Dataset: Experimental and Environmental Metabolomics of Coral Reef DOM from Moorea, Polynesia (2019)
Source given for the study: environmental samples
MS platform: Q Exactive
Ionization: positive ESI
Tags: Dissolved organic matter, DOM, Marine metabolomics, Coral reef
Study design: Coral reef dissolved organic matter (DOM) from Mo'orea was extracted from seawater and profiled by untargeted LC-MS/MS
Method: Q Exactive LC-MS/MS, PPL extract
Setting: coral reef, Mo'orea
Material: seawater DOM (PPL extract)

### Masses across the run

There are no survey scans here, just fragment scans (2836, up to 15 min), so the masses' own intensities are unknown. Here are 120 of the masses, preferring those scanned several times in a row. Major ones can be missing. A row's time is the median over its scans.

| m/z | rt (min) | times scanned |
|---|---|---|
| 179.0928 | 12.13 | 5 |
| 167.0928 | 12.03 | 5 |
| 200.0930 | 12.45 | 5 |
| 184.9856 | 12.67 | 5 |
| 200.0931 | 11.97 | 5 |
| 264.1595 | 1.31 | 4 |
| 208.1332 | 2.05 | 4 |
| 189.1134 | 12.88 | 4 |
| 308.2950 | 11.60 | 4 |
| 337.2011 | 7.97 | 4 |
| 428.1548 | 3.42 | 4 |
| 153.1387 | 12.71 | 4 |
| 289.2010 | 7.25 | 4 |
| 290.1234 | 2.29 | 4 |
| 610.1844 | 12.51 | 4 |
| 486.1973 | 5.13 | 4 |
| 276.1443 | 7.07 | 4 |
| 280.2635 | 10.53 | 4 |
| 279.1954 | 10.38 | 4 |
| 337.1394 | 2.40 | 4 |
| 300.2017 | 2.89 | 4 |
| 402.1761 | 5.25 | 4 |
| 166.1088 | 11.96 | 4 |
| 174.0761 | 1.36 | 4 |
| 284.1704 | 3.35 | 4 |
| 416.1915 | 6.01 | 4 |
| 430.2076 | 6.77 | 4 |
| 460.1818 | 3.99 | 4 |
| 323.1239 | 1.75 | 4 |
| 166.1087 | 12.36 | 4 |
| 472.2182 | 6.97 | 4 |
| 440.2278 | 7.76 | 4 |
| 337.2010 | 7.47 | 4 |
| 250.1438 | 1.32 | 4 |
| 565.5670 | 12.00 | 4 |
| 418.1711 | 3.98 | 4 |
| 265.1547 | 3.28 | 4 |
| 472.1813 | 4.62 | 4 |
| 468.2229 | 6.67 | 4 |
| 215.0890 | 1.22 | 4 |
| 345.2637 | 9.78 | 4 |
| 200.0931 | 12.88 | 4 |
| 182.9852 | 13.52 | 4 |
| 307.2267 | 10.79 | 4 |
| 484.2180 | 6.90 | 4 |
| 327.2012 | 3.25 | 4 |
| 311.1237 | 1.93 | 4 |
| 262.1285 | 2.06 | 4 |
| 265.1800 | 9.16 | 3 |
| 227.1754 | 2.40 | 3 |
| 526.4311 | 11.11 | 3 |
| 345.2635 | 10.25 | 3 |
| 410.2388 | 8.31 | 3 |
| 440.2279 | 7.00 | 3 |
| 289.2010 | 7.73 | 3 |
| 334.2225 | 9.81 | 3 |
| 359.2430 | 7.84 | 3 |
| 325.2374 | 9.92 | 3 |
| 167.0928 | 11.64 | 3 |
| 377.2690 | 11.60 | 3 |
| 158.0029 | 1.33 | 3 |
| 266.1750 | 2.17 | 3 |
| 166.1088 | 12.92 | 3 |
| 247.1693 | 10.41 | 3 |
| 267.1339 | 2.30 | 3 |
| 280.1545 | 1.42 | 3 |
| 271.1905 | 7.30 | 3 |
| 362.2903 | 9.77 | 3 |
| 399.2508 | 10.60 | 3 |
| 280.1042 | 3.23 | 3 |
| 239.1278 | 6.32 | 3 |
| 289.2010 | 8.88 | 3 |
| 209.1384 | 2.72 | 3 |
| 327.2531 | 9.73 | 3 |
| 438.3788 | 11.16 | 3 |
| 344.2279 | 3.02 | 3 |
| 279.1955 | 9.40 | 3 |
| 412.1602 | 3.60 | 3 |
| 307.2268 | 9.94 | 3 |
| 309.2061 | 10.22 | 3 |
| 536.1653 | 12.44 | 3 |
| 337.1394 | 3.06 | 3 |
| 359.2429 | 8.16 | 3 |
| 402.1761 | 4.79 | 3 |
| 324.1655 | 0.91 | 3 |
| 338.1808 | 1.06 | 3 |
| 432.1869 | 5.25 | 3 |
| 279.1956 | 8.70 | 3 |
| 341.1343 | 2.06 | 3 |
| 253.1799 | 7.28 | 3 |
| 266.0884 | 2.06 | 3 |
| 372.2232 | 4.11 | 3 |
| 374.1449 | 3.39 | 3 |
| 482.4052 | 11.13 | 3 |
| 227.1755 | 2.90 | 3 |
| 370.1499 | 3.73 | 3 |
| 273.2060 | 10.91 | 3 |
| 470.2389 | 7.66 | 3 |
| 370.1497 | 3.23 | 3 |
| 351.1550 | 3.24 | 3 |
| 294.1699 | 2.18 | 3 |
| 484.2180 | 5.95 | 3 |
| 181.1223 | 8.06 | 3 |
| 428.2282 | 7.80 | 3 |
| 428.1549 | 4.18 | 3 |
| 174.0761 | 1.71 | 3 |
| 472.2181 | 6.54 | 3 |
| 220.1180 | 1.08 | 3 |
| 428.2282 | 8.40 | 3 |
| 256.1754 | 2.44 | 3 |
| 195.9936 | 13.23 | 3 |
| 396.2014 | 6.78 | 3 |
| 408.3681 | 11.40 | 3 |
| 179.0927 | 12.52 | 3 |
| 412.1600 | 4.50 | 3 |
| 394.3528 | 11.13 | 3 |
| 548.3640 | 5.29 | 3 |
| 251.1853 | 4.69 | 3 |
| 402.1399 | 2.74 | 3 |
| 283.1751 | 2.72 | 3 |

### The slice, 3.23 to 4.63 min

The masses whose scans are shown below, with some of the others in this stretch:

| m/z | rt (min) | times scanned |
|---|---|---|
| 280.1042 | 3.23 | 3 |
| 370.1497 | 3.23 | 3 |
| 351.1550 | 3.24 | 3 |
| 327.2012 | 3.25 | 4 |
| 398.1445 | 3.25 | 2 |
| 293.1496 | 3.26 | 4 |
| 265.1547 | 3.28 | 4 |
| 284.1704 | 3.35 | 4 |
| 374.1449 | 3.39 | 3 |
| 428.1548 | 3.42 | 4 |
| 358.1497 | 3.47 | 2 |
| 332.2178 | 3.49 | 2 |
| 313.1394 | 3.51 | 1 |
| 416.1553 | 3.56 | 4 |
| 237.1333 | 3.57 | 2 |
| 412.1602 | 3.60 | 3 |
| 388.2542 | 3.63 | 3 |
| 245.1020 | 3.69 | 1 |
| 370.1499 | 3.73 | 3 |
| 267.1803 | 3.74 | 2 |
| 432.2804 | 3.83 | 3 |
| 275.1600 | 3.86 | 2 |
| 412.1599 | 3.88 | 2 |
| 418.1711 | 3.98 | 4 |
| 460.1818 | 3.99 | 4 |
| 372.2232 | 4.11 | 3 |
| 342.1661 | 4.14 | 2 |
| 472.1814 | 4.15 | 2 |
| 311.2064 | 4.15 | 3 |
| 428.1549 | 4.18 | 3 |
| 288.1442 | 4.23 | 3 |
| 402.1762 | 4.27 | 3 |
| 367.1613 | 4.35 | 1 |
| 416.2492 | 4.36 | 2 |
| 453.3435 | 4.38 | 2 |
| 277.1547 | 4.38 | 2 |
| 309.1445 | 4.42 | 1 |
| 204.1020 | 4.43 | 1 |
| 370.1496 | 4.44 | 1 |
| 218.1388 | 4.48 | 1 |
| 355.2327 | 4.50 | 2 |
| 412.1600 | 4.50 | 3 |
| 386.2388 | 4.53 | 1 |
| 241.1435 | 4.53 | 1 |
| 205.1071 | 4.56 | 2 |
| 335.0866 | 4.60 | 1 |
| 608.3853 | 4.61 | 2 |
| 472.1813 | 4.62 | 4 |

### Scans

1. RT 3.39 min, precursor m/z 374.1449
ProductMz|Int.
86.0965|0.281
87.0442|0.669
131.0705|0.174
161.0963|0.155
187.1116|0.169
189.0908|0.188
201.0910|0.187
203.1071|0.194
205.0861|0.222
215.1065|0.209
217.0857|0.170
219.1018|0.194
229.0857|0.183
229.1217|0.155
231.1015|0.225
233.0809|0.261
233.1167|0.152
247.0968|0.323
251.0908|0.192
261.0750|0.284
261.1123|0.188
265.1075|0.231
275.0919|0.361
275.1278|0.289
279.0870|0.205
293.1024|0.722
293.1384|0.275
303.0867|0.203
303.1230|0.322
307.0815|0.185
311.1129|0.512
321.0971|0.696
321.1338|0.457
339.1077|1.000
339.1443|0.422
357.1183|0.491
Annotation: Ion formula C16H24NO9+; adduct and structure open. Confidence 1.00.
Annotated peaks: m/z 357.1183 C16H21O9+; m/z 339.1077 C16H19O8+; m/z 321.0971 C16H17O7+; m/z 311.1129 C15H19O7+; m/z 307.0815 C15H15O7+; m/z 303.0867 C16H15O6+; m/z 293.1024 C15H17O6+; m/z 279.0870 C14H15O6+; m/z 275.0919 C15H15O5+; m/z 265.1075 C14H17O5+; m/z 261.1123 C15H17O4+; m/z 261.0750 C14H13O5+; m/z 251.0908 C13H15O5+; m/z 247.0968 C14H15O4+; m/z 233.1167 C14H17O3+; m/z 233.0809 C13H13O4+; m/z 231.1015 C14H15O3+; m/z 229.1217 C15H17O2+; m/z 229.0857 C14H13O3+; m/z 219.1018 C13H15O3+; m/z 217.0857 C13H13O3+; m/z 215.1065 C14H15O2+; m/z 205.0861 C12H13O3+; m/z 203.1071 C13H15O2+; m/z 201.0910 C13H13O2+; m/z 189.0908 C12H13O2+; m/z 187.1116 C13H15O+; m/z 161.0963 C11H13O+; m/z 131.0705 C6H11O3+; m/z 87.0442 C4H7O2+

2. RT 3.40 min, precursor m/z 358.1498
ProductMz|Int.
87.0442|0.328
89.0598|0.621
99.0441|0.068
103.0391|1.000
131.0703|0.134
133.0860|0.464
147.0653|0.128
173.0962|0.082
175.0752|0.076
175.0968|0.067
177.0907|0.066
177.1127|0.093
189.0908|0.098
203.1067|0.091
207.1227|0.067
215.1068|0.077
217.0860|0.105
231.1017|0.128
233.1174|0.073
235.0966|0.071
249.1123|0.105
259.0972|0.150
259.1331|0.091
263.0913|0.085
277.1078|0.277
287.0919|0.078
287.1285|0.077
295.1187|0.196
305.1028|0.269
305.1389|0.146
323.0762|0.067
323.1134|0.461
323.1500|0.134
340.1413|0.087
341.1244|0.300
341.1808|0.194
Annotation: Ion formula C16H24NO8+; adduct and structure open. Confidence 1.00.
Annotated peaks: m/z 323.1134 C16H19O7+; m/z 305.1028 C16H17O6+; m/z 295.1187 C15H19O6+; m/z 287.0919 C16H15O5+; m/z 277.1078 C15H17O5+; m/z 263.0913 C14H15O5+; m/z 259.0972 C15H15O4+; m/z 249.1123 C14H17O4+; m/z 235.0966 C13H15O4+; m/z 233.1174 C14H17O3+; m/z 231.1017 C14H15O3+; m/z 217.0860 C13H13O3+; m/z 215.1068 C14H15O2+; m/z 207.1227 C9H19O5+; m/z 203.1067 C13H15O2+; m/z 189.0908 C12H13O2+; m/z 177.1127 C8H17O4+; m/z 177.0907 C11H13O2+; m/z 175.0968 C8H15O4+; m/z 175.0752 C11H11O2+; m/z 173.0962 C12H13O+; m/z 147.0653 C6H11O4+; m/z 133.0860 C6H13O3+; m/z 131.0703 C6H11O3+; m/z 103.0391 C4H7O3+; m/z 99.0441 C5H7O2+; m/z 89.0598 C4H9O2+; m/z 87.0442 C4H7O2+

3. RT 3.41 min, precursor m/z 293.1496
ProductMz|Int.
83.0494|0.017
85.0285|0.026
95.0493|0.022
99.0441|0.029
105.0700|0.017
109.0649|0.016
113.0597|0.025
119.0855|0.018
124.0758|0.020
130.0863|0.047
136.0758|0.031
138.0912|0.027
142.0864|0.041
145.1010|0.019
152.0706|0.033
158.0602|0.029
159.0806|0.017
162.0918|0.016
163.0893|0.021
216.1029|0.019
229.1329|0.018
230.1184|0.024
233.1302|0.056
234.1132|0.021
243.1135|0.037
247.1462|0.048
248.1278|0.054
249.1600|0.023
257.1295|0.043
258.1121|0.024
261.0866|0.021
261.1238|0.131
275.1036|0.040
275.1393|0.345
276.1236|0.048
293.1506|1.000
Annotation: Ion formula C15H21N2O4+; adduct and structure open. Confidence 1.00.
Annotated peaks: m/z 293.1506 C15H21N2O4+ (precursor); m/z 276.1236 C15H18NO4+; m/z 275.1393 C15H19N2O3+; m/z 261.1238 C14H17N2O3+; m/z 258.1121 C15H16NO3+; m/z 257.1295 C15H17N2O2+; m/z 249.1600 C14H21N2O2+; m/z 248.1278 C14H18NO3+; m/z 243.1135 C14H15N2O2+; m/z 234.1132 C13H16NO3+; m/z 230.1184 C14H16NO2+; m/z 229.1329 C14H17N2O+; m/z 216.1029 C13H14NO2+; m/z 162.0918 C10H12NO+; m/z 159.0806 C11H11O+; m/z 158.0602 C10H8NO+; m/z 152.0706 C8H10NO2+; m/z 145.1010 C11H13+; m/z 142.0864 C7H12NO2+; m/z 138.0912 C8H12NO+; m/z 136.0758 C8H10NO+; m/z 130.0863 C6H12NO2+; m/z 124.0758 C7H10NO+; m/z 119.0855 C9H11+; m/z 113.0597 C6H9O2+; m/z 109.0649 C7H9O+; m/z 105.0700 C8H9+; m/z 99.0441 C5H7O2+; m/z 95.0493 C6H7O+; m/z 85.0285 C4H5O2+; m/z 83.0494 C5H7O+

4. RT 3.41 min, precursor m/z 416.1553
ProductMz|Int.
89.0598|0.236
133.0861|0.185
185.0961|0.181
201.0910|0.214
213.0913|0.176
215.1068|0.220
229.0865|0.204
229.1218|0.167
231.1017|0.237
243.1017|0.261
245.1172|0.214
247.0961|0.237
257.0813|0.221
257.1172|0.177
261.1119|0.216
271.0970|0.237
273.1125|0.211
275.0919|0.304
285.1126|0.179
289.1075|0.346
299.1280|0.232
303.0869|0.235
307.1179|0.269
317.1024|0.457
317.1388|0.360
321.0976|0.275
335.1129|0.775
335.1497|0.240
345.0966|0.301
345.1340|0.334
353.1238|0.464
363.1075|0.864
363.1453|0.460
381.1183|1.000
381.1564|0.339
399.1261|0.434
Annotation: Likely formula C18H22O10 ([M+NH4]+, ion C18H26NO10+). Confidence 0.98.
Annotated peaks: m/z 381.1183 C18H21O9+; m/z 363.1075 C18H19O8+; m/z 353.1238 C17H21O8+; m/z 345.0966 C18H17O7+; m/z 335.1129 C17H19O7+; m/z 321.0976 C16H17O7+; m/z 317.1024 C17H17O6+; m/z 307.1179 C16H19O6+; m/z 303.0869 C16H15O6+; m/z 289.1075 C16H17O5+; m/z 285.1126 C17H17O4+; m/z 275.0919 C15H15O5+; m/z 273.1125 C16H17O4+; m/z 271.0970 C16H15O4+; m/z 261.1119 C15H17O4+; m/z 257.1172 C16H17O3+; m/z 257.0813 C15H13O4+; m/z 247.0961 C14H15O4+; m/z 245.1172 C15H17O3+; m/z 243.1017 C15H15O3+; m/z 231.1017 C14H15O3+; m/z 229.1218 C15H17O2+; m/z 215.1068 C14H15O2+; m/z 213.0913 C14H13O2+; m/z 201.0910 C13H13O2+; m/z 185.0961 C13H13O+; m/z 133.0861 C6H13O3+; m/z 89.0598 C4H9O2+

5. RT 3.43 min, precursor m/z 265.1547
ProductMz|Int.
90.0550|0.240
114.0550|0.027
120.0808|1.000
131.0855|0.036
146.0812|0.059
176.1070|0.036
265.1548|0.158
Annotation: Likely formula C14H20N2O3 ([M+H]+, ion C14H21N2O3+). Confidence 0.99. Class: Carboxylic acids and derivatives.
Structure candidates for C14H20N2O3 [M+H]+, most likely first: COC(=O)CNC(=O)C(C)C(N)Cc1ccccc1 (in silico) 0.20; none of these 0.80
Annotated peaks: m/z 265.1548 C14H21N2O3+ (precursor); m/z 146.0812 C6H12NO3+; m/z 120.0808 C8H10N+; m/z 90.0550 C3H8NO2+

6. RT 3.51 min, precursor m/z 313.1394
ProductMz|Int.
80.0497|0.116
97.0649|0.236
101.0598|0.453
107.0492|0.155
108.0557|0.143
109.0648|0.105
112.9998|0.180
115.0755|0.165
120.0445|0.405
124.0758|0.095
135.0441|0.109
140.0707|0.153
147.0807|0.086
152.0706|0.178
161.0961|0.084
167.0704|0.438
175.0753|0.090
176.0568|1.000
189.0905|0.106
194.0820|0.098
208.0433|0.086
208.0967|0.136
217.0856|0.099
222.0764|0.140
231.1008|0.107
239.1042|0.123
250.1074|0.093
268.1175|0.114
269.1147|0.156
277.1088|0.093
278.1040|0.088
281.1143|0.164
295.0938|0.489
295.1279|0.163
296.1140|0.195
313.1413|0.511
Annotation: Best ion formula, uncertain: C14H21N2O6+. Confidence 0.54.
Annotated peaks: m/z 313.1413 C14H21N2O6+ (precursor); m/z 296.1140 C14H18NO6+; m/z 281.1143 C13H17N2O5+; m/z 268.1175 C13H18NO5+; m/z 250.1074 C13H16NO4+; m/z 222.0764 C11H12NO4+; m/z 217.0856 C13H13O3+; m/z 208.0967 C11H14NO3+; m/z 194.0820 C10H12NO3+; m/z 189.0905 C12H13O2+; m/z 175.0753 C11H11O2+; m/z 167.0704 C9H11O3+; m/z 161.0961 C11H13O+; m/z 152.0706 C8H10NO2+; m/z 147.0807 C10H11O+; m/z 140.0707 C7H10NO2+; m/z 135.0441 C8H7O2+; m/z 124.0758 C7H10NO+; m/z 120.0445 C7H6NO+; m/z 115.0755 C6H11O2+; m/z 109.0648 C7H9O+; m/z 107.0492 C7H7O+; m/z 101.0598 C5H9O2+; m/z 97.0649 C6H9O+; m/z 80.0497 C5H6N+

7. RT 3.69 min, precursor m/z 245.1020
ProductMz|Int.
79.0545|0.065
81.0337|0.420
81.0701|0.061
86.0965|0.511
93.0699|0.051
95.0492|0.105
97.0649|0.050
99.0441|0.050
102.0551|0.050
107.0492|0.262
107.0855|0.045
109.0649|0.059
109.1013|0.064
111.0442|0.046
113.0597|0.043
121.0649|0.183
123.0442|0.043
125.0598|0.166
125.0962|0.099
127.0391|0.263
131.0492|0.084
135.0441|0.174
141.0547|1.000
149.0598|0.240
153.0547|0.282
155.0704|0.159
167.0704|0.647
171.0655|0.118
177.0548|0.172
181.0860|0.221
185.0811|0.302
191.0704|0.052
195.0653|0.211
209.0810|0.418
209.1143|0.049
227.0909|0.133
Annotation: Mass differences fit H2O to 227.0909, 2 H2O to 209.0810, C2H4O2 to 185.0811, CH2O2 + H2O to 181.0860. Low-mass fragments fit 171.0655 C8H11O4+, 167.0704 C9H11O3+, 155.0704 C8H11O3+, 153.0547 C8H9O3+, 141.0547 C7H9O3+, 127.0391 C6H7O3+, 125.0962 C8H13O+, 125.0598 C7H9O2+, 121.0649 C8H9O+, 109.1013 C8H13+, 109.0649 C7H9O+, 107.0492 C7H7O+, 99.0441 C5H7O2+, 95.0492 C6H7O+, 93.0699 C7H9+, 86.0965 C5H12N+, 81.0701 C6H9+, 81.0337 C5H5O+, 79.0545 C6H7+. Often a marker: 86.0965 (leucine or isoleucine immonium); isomers are possible. No formula scored well. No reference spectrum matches.

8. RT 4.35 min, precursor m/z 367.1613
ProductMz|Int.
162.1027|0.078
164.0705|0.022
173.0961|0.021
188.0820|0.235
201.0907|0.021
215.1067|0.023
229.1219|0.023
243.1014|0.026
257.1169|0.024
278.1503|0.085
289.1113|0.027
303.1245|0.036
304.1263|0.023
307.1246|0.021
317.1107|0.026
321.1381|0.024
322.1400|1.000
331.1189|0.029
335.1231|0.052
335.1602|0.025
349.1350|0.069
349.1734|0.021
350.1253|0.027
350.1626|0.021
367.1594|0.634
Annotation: Best ion formula, uncertain: C16H23N4O6+. Confidence 0.76.
Annotated peaks: m/z 367.1594 C16H23N4O6+ (precursor); m/z 322.1400 C15H20N3O5+; m/z 278.1503 C14H20N3O3+; m/z 188.0820 C10H10N3O+; m/z 162.1027 C9H12N3+

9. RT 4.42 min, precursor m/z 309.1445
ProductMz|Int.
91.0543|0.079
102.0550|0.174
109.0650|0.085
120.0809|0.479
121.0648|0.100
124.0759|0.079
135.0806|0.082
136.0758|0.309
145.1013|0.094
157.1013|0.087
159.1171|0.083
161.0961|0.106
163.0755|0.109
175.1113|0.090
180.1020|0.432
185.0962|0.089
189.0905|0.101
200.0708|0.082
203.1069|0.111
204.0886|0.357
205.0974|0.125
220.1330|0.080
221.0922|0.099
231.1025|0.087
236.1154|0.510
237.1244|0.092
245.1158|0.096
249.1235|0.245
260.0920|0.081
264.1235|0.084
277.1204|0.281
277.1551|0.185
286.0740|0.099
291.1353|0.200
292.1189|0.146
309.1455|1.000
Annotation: Likely formula C15H20N2O5 ([M+H]+, ion C15H21N2O5+). Confidence 0.82.
Annotated peaks: m/z 309.1455 C15H21N2O5+ (precursor); m/z 292.1189 C15H18NO5+; m/z 264.1235 C14H18NO4+; m/z 260.0920 C14H14NO4+; m/z 249.1235 C13H17N2O3+; m/z 237.1244 C12H17N2O3+; m/z 236.1154 C12H16N2O3+•; m/z 231.1025 C14H15O3+; m/z 221.0922 C11H13N2O3+; m/z 220.1330 C13H18NO2+; m/z 205.0974 C11H13N2O2+; m/z 204.0886 C11H12N2O2+•; m/z 203.1069 C13H15O2+; m/z 200.0708 C12H10NO2+; m/z 189.0905 C12H13O2+; m/z 185.0962 C13H13O+; m/z 180.1020 C10H14NO2+; m/z 175.1113 C12H15O+; m/z 163.0755 C10H11O2+; m/z 161.0961 C11H13O+; m/z 159.1171 C12H15+; m/z 157.1013 C12H13+; m/z 145.1013 C11H13+; m/z 136.0758 C8H10NO+; m/z 135.0806 C9H11O+; m/z 124.0759 C7H10NO+; m/z 121.0648 C8H9O+; m/z 120.0809 C8H10N+; m/z 109.0650 C7H9O+; m/z 102.0550 C4H8NO2+; m/z 91.0543 C7H7+

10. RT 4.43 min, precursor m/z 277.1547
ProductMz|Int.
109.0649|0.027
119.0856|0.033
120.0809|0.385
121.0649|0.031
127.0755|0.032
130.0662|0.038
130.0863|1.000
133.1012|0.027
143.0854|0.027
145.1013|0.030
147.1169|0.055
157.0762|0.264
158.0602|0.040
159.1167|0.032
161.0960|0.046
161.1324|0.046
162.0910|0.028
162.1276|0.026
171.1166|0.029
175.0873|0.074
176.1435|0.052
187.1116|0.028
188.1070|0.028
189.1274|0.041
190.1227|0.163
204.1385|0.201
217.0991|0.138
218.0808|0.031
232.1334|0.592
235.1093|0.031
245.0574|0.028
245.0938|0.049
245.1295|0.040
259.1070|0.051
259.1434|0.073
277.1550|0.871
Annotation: Best ion formula, uncertain: C15H21N2O3+. Confidence 0.76.
Annotated peaks: m/z 277.1550 C15H21N2O3+ (precursor); m/z 259.1434 C15H19N2O2+; m/z 232.1334 C14H18NO2+; m/z 204.1385 C13H18NO+; m/z 190.1227 C12H16NO+; m/z 189.1274 C13H17O+; m/z 176.1435 C12H18N+; m/z 175.0873 C10H11N2O+; m/z 161.1324 C12H17+; m/z 161.0960 C11H13O+; m/z 158.0602 C10H8NO+; m/z 157.0762 C10H9N2+; m/z 147.1169 C11H15+; m/z 130.0863 C6H12NO2+; m/z 120.0809 C8H10N+

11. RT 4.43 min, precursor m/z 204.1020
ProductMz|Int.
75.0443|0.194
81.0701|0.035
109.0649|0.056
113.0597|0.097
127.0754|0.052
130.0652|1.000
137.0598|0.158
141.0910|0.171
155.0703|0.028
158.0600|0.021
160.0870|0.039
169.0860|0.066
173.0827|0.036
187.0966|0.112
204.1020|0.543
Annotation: Ion formula C12H14NO2+; adduct and structure open. Confidence 0.99.
Annotated peaks: m/z 204.1020 C12H14NO2+ (precursor); m/z 137.0598 C8H9O2+; m/z 130.0652 C9H8N+; m/z 127.0754 C7H11O2+; m/z 113.0597 C6H9O2+; m/z 109.0649 C7H9O+; m/z 75.0443 C3H7O2+

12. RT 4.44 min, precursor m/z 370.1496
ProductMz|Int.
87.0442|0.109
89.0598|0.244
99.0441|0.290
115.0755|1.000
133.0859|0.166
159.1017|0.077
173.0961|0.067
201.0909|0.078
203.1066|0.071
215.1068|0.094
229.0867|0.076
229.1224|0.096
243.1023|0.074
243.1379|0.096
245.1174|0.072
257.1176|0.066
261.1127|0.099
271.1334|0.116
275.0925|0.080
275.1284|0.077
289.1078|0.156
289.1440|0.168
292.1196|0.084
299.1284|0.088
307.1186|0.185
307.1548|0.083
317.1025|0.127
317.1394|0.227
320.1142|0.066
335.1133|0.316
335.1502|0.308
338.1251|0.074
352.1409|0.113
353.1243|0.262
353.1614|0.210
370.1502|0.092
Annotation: Likely formula C17H20O8 ([M+NH4]+, ion C17H24NO8+). Confidence 0.94.
Annotated peaks: m/z 370.1502 C17H24NO8+ (precursor); m/z 353.1243 C17H21O8+; m/z 335.1133 C17H19O7+; m/z 317.1025 C17H17O6+; m/z 307.1186 C16H19O6+; m/z 289.1078 C16H17O5+; m/z 275.1284 C16H19O4+; m/z 275.0925 C15H15O5+; m/z 261.1127 C15H17O4+; m/z 257.1176 C16H17O3+; m/z 245.1174 C15H17O3+; m/z 243.1379 C16H19O2+; m/z 243.1023 C15H15O3+; m/z 229.1224 C15H17O2+; m/z 229.0867 C14H13O3+; m/z 215.1068 C14H15O2+; m/z 203.1066 C13H15O2+; m/z 201.0909 C13H13O2+; m/z 173.0961 C12H13O+; m/z 159.1017 C8H15O3+; m/z 133.0859 C6H13O3+; m/z 115.0755 C6H11O2+; m/z 99.0441 C5H7O2+; m/z 89.0598 C4H9O2+; m/z 87.0442 C4H7O2+

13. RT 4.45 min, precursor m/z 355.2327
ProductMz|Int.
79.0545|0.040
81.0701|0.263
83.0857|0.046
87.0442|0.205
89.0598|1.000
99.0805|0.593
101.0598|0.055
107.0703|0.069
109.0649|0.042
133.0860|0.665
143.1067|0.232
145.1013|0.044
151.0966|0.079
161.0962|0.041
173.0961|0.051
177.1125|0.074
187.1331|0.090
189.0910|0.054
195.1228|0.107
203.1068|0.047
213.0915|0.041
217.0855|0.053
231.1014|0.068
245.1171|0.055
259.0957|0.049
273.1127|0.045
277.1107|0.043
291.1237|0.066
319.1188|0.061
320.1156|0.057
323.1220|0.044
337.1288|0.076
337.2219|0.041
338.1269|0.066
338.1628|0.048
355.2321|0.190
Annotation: Likely formula C16H34O8 ([M+H]+, ion C16H35O8+). Confidence 0.97.
Annotated peaks: m/z 355.2321 C16H35O8+ (precursor); m/z 337.2219 C16H33O7+; m/z 195.1228 C8H19O5+; m/z 189.0910 C12H13O2+; m/z 187.1331 C10H19O3+; m/z 177.1125 C8H17O4+; m/z 173.0961 C12H13O+; m/z 161.0962 C11H13O+; m/z 151.0966 C6H15O4+; m/z 145.1013 C11H13+; m/z 143.1067 C8H15O2+; m/z 133.0860 C6H13O3+; m/z 109.0649 C7H9O+; m/z 107.0703 C4H11O3+; m/z 101.0598 C5H9O2+; m/z 99.0805 C6H11O+; m/z 89.0598 C4H9O2+; m/z 87.0442 C4H7O2+; m/z 83.0857 C6H11+; m/z 81.0701 C6H9+; m/z 79.0545 C6H7+

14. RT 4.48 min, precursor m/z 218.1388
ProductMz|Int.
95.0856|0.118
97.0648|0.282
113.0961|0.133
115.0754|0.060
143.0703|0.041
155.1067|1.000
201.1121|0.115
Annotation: Ion formula C10H20NO4+; adduct and structure open. Confidence 1.00.
Annotated peaks: m/z 201.1121 C10H17O4+; m/z 155.1067 C9H15O2+; m/z 143.0703 C7H11O3+; m/z 115.0754 C6H11O2+; m/z 113.0961 C7H13O+; m/z 97.0648 C6H9O+; m/z 95.0856 C7H11+

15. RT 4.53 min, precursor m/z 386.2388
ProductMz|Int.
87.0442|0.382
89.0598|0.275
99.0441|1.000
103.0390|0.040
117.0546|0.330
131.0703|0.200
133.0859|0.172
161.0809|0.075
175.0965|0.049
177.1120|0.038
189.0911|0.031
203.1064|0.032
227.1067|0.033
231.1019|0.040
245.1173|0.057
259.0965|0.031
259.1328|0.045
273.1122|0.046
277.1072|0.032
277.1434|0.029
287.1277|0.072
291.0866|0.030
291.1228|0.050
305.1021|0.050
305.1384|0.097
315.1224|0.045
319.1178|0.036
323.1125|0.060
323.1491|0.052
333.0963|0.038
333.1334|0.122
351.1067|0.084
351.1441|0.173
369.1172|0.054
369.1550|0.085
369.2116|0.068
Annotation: Likely formula C16H32O9 ([M+NH4]+, ion C16H36NO9+). Confidence 0.99.
Structure candidates for C16H32O9 [M+NH4]+, most likely first: COC(=O)CCOCCOCCOCCOCCOCCOCCO 0.10; none of these 0.90
Annotated peaks: m/z 369.2116 C16H33O9+; m/z 175.0965 C8H15O4+; m/z 161.0809 C7H13O4+; m/z 133.0859 C6H13O3+; m/z 131.0703 C6H11O3+; m/z 117.0546 C5H9O3+; m/z 103.0390 C4H7O3+; m/z 99.0441 C5H7O2+; m/z 89.0598 C4H9O2+; m/z 87.0442 C4H7O2+

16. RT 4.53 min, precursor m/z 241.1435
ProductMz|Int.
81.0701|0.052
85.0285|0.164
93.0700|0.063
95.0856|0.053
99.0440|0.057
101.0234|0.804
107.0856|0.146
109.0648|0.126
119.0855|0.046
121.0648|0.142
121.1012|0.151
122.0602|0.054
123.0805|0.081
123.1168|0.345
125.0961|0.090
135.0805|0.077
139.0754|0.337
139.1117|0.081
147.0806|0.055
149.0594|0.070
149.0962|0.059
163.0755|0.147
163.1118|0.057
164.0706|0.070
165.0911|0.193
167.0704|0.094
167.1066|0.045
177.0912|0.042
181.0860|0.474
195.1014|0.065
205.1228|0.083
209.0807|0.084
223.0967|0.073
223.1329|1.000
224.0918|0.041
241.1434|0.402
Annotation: Likely formula C13H20O4 ([M+H]+, ion C13H21O4+). Confidence 0.94.
Annotated peaks: m/z 241.1434 C13H21O4+ (precursor); m/z 223.1329 C13H19O3+; m/z 205.1228 C13H17O2+; m/z 195.1014 C11H15O3+; m/z 181.0860 C10H13O3+; m/z 177.0912 C11H13O2+; m/z 167.1066 C10H15O2+; m/z 167.0704 C9H11O3+; m/z 165.0911 C10H13O2+; m/z 163.1118 C11H15O+; m/z 163.0755 C10H11O2+; m/z 149.0962 C10H13O+; m/z 147.0806 C10H11O+; m/z 139.1117 C9H15O+; m/z 139.0754 C8H11O2+; m/z 135.0805 C9H11O+; m/z 125.0961 C8H13O+; m/z 123.1168 C9H15+; m/z 123.0805 C8H11O+; m/z 121.1012 C9H13+; m/z 121.0648 C8H9O+; m/z 119.0855 C9H11+; m/z 109.0648 C7H9O+; m/z 107.0856 C8H11+; m/z 101.0234 C4H5O3+; m/z 99.0440 C5H7O2+; m/z 95.0856 C7H11+; m/z 93.0700 C7H9+; m/z 85.0285 C4H5O2+; m/z 81.0701 C6H9+

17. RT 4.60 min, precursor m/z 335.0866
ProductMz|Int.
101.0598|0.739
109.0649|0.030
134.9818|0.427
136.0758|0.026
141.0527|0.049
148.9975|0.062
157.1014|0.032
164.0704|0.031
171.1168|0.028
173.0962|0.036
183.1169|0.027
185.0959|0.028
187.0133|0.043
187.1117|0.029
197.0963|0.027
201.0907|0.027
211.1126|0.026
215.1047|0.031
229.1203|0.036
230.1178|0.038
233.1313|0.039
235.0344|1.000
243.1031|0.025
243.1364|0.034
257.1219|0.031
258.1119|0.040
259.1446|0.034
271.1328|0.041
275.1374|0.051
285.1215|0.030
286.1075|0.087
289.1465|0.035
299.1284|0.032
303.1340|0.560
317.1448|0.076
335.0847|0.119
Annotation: Best ion formula, uncertain: C11H21NaO8P+. Confidence 0.56.
Annotated peaks: m/z 335.0847 C11H21NaO8P+ (precursor); m/z 235.0344 C6H13NaO6P+; m/z 187.0133 C5H9NaO4P+; m/z 148.9975 C2H7NaO4P+; m/z 141.0527 C5H10NaO3+; m/z 134.9818 CH5NaO4P+; m/z 101.0598 C5H9O2+

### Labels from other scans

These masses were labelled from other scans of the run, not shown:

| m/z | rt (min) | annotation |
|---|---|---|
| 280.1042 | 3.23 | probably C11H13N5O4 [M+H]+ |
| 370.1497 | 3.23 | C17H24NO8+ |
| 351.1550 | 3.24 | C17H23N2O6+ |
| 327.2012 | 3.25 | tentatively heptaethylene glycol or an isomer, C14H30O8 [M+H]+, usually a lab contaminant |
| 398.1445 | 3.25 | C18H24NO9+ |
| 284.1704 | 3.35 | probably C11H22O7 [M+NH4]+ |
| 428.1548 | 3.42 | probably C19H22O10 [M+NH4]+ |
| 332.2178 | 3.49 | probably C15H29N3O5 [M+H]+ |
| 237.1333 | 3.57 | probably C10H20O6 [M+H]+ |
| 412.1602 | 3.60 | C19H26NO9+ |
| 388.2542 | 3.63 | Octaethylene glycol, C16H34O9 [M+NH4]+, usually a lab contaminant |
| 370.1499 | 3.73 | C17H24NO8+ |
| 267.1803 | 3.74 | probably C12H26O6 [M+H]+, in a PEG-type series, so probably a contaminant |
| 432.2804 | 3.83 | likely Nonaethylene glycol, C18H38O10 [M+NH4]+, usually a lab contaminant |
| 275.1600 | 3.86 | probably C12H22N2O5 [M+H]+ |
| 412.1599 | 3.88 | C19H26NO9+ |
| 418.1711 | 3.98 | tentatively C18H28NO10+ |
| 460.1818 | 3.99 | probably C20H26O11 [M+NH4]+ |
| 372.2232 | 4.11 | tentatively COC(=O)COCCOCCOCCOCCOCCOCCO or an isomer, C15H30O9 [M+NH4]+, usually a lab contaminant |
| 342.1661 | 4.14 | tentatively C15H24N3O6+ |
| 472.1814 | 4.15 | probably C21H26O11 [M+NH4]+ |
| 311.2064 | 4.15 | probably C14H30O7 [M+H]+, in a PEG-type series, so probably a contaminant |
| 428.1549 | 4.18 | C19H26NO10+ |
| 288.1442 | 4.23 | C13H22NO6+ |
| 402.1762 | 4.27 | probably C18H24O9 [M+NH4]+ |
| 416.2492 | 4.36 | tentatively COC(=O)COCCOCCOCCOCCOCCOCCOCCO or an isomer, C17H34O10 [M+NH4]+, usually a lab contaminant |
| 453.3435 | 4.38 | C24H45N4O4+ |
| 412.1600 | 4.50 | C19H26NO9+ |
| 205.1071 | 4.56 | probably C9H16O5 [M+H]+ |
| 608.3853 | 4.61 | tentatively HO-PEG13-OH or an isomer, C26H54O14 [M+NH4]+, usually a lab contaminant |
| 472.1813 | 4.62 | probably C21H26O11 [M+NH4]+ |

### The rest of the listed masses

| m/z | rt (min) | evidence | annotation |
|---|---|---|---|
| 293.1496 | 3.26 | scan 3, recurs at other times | C15H21N2O4+ (perhaps background, or a peak's tail) |
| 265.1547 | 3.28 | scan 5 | probably C14H20N2O3 [M+H]+ |
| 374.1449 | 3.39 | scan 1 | C16H24NO9+ |
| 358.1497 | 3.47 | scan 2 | C16H24NO8+ |
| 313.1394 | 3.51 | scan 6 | tentatively C14H21N2O6+ |
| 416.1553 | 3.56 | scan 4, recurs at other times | probably C18H22O10 [M+NH4]+ (perhaps background, or a peak's tail) |
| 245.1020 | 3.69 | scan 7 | unlabelled |
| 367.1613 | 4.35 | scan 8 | tentatively C16H23N4O6+ |
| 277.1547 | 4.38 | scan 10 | tentatively C15H21N2O3+ |
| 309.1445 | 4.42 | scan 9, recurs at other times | probably C15H20N2O5 [M+H]+ (perhaps background, or a peak's tail) |
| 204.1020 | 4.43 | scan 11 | C12H14NO2+ |
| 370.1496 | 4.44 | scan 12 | probably C17H20O8 [M+NH4]+ |
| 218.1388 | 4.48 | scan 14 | C10H20NO4+ |
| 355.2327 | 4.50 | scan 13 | probably C16H34O8 [M+H]+, in a PEG-type series, so probably a contaminant |
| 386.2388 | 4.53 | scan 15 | probably C16H32O9 [M+NH4]+ |
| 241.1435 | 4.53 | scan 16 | probably C13H20O4 [M+H]+ |
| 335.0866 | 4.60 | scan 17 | tentatively C11H21NaO8P+ |